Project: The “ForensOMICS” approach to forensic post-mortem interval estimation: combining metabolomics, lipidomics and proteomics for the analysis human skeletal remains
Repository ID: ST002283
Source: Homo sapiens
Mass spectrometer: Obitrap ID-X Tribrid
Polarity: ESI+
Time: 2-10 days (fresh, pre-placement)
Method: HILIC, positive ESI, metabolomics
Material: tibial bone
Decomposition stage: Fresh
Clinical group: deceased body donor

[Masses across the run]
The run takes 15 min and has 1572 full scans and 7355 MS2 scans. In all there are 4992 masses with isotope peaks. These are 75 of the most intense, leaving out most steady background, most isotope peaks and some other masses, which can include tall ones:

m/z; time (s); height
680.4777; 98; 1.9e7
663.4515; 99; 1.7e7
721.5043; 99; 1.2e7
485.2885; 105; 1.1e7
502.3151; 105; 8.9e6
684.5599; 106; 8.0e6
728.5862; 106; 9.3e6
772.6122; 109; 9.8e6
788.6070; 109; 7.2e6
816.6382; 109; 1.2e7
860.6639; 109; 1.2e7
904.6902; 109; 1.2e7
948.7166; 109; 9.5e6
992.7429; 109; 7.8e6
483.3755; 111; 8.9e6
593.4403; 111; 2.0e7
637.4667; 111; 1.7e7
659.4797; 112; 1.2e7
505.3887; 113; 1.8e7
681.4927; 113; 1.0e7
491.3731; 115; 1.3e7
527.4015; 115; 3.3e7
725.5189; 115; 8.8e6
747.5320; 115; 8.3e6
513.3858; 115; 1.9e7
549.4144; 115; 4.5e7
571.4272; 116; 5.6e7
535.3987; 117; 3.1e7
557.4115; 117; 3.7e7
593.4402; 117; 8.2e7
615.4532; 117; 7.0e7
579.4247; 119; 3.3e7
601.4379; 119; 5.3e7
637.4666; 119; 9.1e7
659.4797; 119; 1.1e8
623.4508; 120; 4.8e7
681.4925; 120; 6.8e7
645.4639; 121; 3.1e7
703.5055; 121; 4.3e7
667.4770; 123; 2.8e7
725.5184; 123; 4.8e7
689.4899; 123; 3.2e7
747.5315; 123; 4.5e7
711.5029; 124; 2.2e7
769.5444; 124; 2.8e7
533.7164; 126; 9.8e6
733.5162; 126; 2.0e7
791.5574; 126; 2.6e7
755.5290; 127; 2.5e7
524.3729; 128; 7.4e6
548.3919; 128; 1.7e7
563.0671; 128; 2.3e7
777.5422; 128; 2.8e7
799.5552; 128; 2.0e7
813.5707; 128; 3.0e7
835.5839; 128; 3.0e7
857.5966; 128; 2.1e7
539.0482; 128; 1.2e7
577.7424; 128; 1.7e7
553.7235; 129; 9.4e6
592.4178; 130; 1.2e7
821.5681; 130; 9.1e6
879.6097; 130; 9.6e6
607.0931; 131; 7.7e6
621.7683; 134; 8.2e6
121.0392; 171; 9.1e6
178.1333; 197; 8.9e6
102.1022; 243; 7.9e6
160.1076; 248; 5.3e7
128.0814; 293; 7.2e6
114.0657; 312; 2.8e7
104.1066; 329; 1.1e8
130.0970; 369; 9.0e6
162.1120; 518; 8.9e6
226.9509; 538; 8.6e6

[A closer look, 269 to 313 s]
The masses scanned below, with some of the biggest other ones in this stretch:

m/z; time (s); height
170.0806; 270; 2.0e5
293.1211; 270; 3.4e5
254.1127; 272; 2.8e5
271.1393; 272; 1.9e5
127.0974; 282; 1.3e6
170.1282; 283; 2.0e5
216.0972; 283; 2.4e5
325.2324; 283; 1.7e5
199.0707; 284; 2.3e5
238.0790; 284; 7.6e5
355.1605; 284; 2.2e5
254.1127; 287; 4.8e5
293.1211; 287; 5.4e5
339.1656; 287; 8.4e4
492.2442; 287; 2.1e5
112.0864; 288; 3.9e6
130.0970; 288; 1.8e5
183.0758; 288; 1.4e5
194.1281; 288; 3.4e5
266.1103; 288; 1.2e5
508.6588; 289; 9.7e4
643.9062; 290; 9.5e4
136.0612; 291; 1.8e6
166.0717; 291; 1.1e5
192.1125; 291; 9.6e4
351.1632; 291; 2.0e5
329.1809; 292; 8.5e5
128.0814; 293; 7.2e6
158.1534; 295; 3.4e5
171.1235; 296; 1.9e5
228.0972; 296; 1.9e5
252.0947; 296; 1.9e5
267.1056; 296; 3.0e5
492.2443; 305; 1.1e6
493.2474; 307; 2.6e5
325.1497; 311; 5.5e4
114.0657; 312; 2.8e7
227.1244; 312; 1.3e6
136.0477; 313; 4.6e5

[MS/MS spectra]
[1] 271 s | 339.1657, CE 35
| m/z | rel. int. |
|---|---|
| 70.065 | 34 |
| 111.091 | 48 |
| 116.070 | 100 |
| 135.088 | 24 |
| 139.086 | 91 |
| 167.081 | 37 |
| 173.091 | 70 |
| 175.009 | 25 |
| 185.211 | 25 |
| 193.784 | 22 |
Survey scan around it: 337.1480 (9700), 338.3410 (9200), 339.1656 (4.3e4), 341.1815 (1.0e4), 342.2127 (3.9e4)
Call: Ion C15H23N4O5+, likely [M+H]+ of C15H22N4O5; structure open.
Fragment ions: 70.065 C4H8N+ | 111.091 C6H11N2+ | 116.070 C5H10NO2+ | 139.086 C7H11N2O+ | 167.081 C8H11N2O2+ (C7H12N2O3 lost) | 173.091 C7H13N2O3+ (C8H10N2O2 lost)

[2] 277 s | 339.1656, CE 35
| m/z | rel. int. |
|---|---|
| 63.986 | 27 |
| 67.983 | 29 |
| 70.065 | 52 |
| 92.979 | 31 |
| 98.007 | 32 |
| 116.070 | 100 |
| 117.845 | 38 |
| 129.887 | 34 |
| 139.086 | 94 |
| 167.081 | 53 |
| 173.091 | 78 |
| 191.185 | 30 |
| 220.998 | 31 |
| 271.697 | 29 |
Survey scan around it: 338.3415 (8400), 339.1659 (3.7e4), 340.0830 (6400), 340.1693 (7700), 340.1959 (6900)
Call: Best ion formula, uncertain: C15H23N4O5+.
Fragment ions: 70.065 C4H8N+ | 116.070 C5H10NO2+ | 139.086 C7H11N2O+ | 167.081 C8H11N2O2+ (C7H12N2O3 lost) | 173.091 C7H13N2O3+ (C8H10N2O2 lost)

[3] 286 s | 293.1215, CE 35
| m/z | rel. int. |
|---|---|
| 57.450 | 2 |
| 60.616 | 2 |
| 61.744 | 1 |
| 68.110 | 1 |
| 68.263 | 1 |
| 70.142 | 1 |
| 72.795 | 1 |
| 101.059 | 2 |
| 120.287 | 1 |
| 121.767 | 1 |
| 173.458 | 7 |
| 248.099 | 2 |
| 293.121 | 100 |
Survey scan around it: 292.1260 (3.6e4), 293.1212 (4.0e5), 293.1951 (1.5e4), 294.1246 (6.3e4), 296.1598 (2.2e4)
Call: Best ion formula, uncertain: C11H18N4NaO4+. A better scan would help confirm this.

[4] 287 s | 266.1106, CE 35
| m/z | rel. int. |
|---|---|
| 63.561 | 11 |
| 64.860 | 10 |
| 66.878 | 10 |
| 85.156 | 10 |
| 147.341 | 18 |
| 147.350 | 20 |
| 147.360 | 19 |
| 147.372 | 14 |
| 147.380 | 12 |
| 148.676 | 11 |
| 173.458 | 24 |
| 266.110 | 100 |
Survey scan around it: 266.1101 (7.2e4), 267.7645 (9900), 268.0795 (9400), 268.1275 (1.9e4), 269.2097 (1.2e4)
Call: Ion formula C10H17N3NaO4+; adduct and structure open. This ion alone may not settle the call. Some main peaks are unassigned, so the spectrum may be mixed.

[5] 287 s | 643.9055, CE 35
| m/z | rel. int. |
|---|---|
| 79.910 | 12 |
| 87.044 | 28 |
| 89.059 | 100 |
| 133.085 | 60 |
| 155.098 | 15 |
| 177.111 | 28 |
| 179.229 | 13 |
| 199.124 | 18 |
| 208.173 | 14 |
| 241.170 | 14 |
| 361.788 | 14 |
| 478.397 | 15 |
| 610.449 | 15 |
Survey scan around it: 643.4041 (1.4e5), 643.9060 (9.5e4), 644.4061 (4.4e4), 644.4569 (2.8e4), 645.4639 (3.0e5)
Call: Unknown. The spectrum may be mixed.

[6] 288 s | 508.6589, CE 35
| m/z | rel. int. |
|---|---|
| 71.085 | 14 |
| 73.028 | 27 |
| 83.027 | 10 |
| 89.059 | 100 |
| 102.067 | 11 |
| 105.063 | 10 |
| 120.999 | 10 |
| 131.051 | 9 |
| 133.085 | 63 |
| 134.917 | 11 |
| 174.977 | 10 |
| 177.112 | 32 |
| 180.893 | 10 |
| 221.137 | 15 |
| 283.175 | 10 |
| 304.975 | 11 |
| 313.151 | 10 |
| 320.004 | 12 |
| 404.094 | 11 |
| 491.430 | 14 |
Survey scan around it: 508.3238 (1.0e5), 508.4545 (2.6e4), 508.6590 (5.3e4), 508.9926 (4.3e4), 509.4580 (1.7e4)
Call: Unassigned. The spectrum may be mixed.

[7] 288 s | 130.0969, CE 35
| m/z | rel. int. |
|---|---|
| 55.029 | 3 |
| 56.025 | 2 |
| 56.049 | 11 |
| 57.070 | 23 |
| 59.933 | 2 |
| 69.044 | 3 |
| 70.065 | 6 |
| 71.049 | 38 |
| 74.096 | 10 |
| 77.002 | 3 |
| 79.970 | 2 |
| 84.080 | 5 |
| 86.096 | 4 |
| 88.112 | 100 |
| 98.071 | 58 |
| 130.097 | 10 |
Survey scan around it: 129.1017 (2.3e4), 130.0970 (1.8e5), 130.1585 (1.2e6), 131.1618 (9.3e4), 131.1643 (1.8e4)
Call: Ion C5H12N3O+, likely [M+H]+ of C5H11N3O; structure open. The spectrum may be mixed.
Fragment ions: 56.049 C3H6N+ (C2H6N2O lost) | 57.070 C4H9+ (CH3N3O lost) | 70.065 C4H8N+ (CH4N2O lost) | 71.049 C4H7O+ (CH5N3 lost) | 74.096 C4H12N+ (CN2O lost) | 98.071 C4H8N3+ (CH4O lost) | 130.097 precursor
Ranked candidates for C5H11N3O [M+H]+: 5-(methoxymethyl)-4,5-dihydro-1H-imidazol-2-amine, COCC1CN=C(N)N1, p=13% | 1-azido-4-methoxybutane, COCCCCN=[N+]=[N-], p=7% | not listed, p=80%

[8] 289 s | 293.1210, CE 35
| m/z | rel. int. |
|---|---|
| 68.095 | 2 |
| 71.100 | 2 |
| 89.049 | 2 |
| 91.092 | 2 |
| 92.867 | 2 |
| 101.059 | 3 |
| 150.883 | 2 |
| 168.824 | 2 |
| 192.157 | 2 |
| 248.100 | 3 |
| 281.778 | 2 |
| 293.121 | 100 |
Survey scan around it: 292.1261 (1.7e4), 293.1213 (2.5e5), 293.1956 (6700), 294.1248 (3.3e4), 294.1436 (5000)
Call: Best ion formula, uncertain: C11H18N4NaO4+. A better scan would help confirm this.

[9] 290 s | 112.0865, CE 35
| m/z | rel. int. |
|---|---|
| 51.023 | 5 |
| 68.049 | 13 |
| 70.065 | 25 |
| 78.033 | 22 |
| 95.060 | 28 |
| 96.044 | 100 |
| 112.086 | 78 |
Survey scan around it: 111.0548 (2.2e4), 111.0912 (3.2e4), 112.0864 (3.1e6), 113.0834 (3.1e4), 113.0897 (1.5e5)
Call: Ion C5H10N3+, likely [M+H]+ of C5H9N3; structure open.

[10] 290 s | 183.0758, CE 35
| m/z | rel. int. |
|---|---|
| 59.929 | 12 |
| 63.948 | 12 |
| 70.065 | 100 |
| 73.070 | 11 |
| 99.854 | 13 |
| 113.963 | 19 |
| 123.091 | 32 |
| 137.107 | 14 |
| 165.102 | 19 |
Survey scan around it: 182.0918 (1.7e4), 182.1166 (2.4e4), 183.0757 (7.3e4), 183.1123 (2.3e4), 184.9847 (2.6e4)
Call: Ion C8H11N2O3+, likely [M+H]+ of C8H10N2O3; structure open. A better scan would help confirm this.
Fragment ions: 70.065 C4H8N+ (C4H3NO3 lost)

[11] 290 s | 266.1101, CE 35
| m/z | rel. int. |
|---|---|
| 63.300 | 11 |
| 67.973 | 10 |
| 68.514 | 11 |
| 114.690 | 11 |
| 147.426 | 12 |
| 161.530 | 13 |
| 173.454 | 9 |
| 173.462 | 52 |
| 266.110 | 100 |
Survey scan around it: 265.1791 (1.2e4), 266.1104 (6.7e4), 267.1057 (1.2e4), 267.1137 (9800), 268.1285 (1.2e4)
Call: Ion formula C10H17N3NaO4+; adduct and structure open. This ion alone may not settle the call. Some main peaks are unassigned, so the spectrum may be mixed.

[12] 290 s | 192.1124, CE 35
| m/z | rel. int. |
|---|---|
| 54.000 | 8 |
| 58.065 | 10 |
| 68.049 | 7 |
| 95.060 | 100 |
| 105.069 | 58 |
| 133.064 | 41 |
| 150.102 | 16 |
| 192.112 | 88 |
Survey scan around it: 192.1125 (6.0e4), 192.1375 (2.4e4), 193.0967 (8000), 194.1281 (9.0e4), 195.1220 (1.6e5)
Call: Ion formula C10H14N3O+; adduct and structure open.
Fragment ions: 58.065 C3H8N+ (C7H6N2O lost) | 68.049 C4H6N+ (C6H8N2O lost) | 95.060 C5H7N2+ (C5H7NO lost) | 105.069 C8H9+ (C2H5N3O lost) | 133.064 C9H9O+ (CH5N3 lost) | 150.102 C8H12N3+ (C2H2O lost) | 192.112 precursor

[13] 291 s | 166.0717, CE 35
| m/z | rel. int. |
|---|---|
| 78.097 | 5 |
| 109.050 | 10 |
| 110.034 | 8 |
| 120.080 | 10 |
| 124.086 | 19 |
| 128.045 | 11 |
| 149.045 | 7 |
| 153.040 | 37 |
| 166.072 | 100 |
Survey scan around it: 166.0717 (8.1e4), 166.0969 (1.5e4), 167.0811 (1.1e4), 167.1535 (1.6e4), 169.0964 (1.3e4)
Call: Ion C6H8N5O+, likely [M+H]+ of C6H7N5O; structure open.

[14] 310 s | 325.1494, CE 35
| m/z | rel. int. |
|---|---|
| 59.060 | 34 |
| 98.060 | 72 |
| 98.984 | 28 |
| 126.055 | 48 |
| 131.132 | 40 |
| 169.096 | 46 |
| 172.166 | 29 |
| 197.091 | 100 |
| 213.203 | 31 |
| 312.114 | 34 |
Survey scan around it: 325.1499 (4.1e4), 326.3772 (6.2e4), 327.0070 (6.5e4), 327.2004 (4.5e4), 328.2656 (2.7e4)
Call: Best ion formula, uncertain: C14H21N4O5+.
Fragment ions: 59.060 C2H7N2+ | 98.060 C5H8NO+ | 126.055 C6H8NO2+ (C8H13N3O3 lost) | 169.096 C8H13N2O2+ (C6H8N2O3 lost) | 197.091 C9H13N2O3+ (C5H8N2O2 lost)

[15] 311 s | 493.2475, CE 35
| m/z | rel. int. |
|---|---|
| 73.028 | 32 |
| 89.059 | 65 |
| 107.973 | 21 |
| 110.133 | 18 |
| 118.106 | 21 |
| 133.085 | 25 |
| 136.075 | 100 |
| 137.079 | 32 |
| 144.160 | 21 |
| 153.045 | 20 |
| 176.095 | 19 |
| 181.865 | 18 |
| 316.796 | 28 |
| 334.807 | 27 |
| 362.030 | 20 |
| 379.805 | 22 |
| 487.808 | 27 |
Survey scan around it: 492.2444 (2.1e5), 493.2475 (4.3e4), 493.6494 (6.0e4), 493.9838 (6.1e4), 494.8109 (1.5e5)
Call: Best ion formula, uncertain: C23H34N5O7+. The selected precursor is its M+1 isotope peak. The spectrum may be mixed.

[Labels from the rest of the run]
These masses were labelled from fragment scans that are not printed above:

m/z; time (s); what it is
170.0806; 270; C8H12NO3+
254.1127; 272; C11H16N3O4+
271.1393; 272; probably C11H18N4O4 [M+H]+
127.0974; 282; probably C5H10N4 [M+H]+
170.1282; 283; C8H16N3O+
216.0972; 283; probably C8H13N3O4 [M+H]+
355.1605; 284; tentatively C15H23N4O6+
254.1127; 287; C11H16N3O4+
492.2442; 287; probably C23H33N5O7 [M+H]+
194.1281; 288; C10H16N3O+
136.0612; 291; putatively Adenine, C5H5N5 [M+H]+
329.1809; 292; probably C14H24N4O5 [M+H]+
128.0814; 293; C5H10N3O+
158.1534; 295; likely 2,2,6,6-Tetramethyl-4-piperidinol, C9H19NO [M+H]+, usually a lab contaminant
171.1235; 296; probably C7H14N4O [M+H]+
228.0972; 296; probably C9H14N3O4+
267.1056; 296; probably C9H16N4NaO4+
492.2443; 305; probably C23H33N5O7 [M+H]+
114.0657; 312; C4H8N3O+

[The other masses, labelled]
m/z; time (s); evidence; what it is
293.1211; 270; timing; probably [M+Na]+ of the molecule that gives 271.1393 (C11H18N4O4)
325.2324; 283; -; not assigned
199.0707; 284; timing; probably [M+H-NH3]+ of the molecule that gives 216.0972 (C8H13N3O4)
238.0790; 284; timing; probably [M+Na]+ of the molecule that gives 216.0972 (C8H13N3O4)
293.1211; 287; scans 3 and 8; tentatively C11H18N4NaO4+
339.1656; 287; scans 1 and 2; probably C15H22N4O5 [M+H]+
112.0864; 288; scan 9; probably C5H9N3 [M+H]+
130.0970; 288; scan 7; probably C5H11N3O [M+H]+ (the spectrum may be mixed)
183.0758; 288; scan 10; probably C8H10N2O3 [M+H]+
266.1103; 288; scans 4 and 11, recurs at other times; probably C10H17N3NaO4+ (the spectrum may be mixed) (perhaps background, or a peak's tail)
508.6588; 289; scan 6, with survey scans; probably an isotope peak of 508.3242
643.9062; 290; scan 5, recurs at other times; not assigned (perhaps background, or a peak's tail)
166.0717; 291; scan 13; probably C6H7N5O [M+H]+
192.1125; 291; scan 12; C10H14N3O+
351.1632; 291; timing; probably [M+Na]+ of the molecule that gives 329.1809 (C14H24N4O5)
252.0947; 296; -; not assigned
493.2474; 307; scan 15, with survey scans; probably an isotope peak of 492.2443
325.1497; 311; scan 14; tentatively C14H21N4O5+
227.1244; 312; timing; probably [2M+H]+ of the molecule that gives 114.0657 (C4H7N3O)
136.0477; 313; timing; probably [M+Na]+ of the molecule that gives 114.0657 (C4H7N3O)

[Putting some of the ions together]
- At 272 s, 2 masses probably come from one molecule, C11H18N4O4: 271.1393 [M+H]+ and 293.1211 [M+Na]+.
- At 283 s, 3 masses probably come from one molecule, C8H13N3O4: 216.0972 [M+H]+, 238.0790 [M+Na]+ and 199.0707 [M+H-NH3]+.
- At 292 s, 2 masses probably come from one molecule, C14H24N4O5: 329.1809 [M+H]+ and 351.1632 [M+Na]+.
- At 312 s, 3 masses probably come from one molecule, C4H7N3O: 114.0657 [M+H]+, 136.0477 [M+Na]+ and 227.1244 [2M+H]+.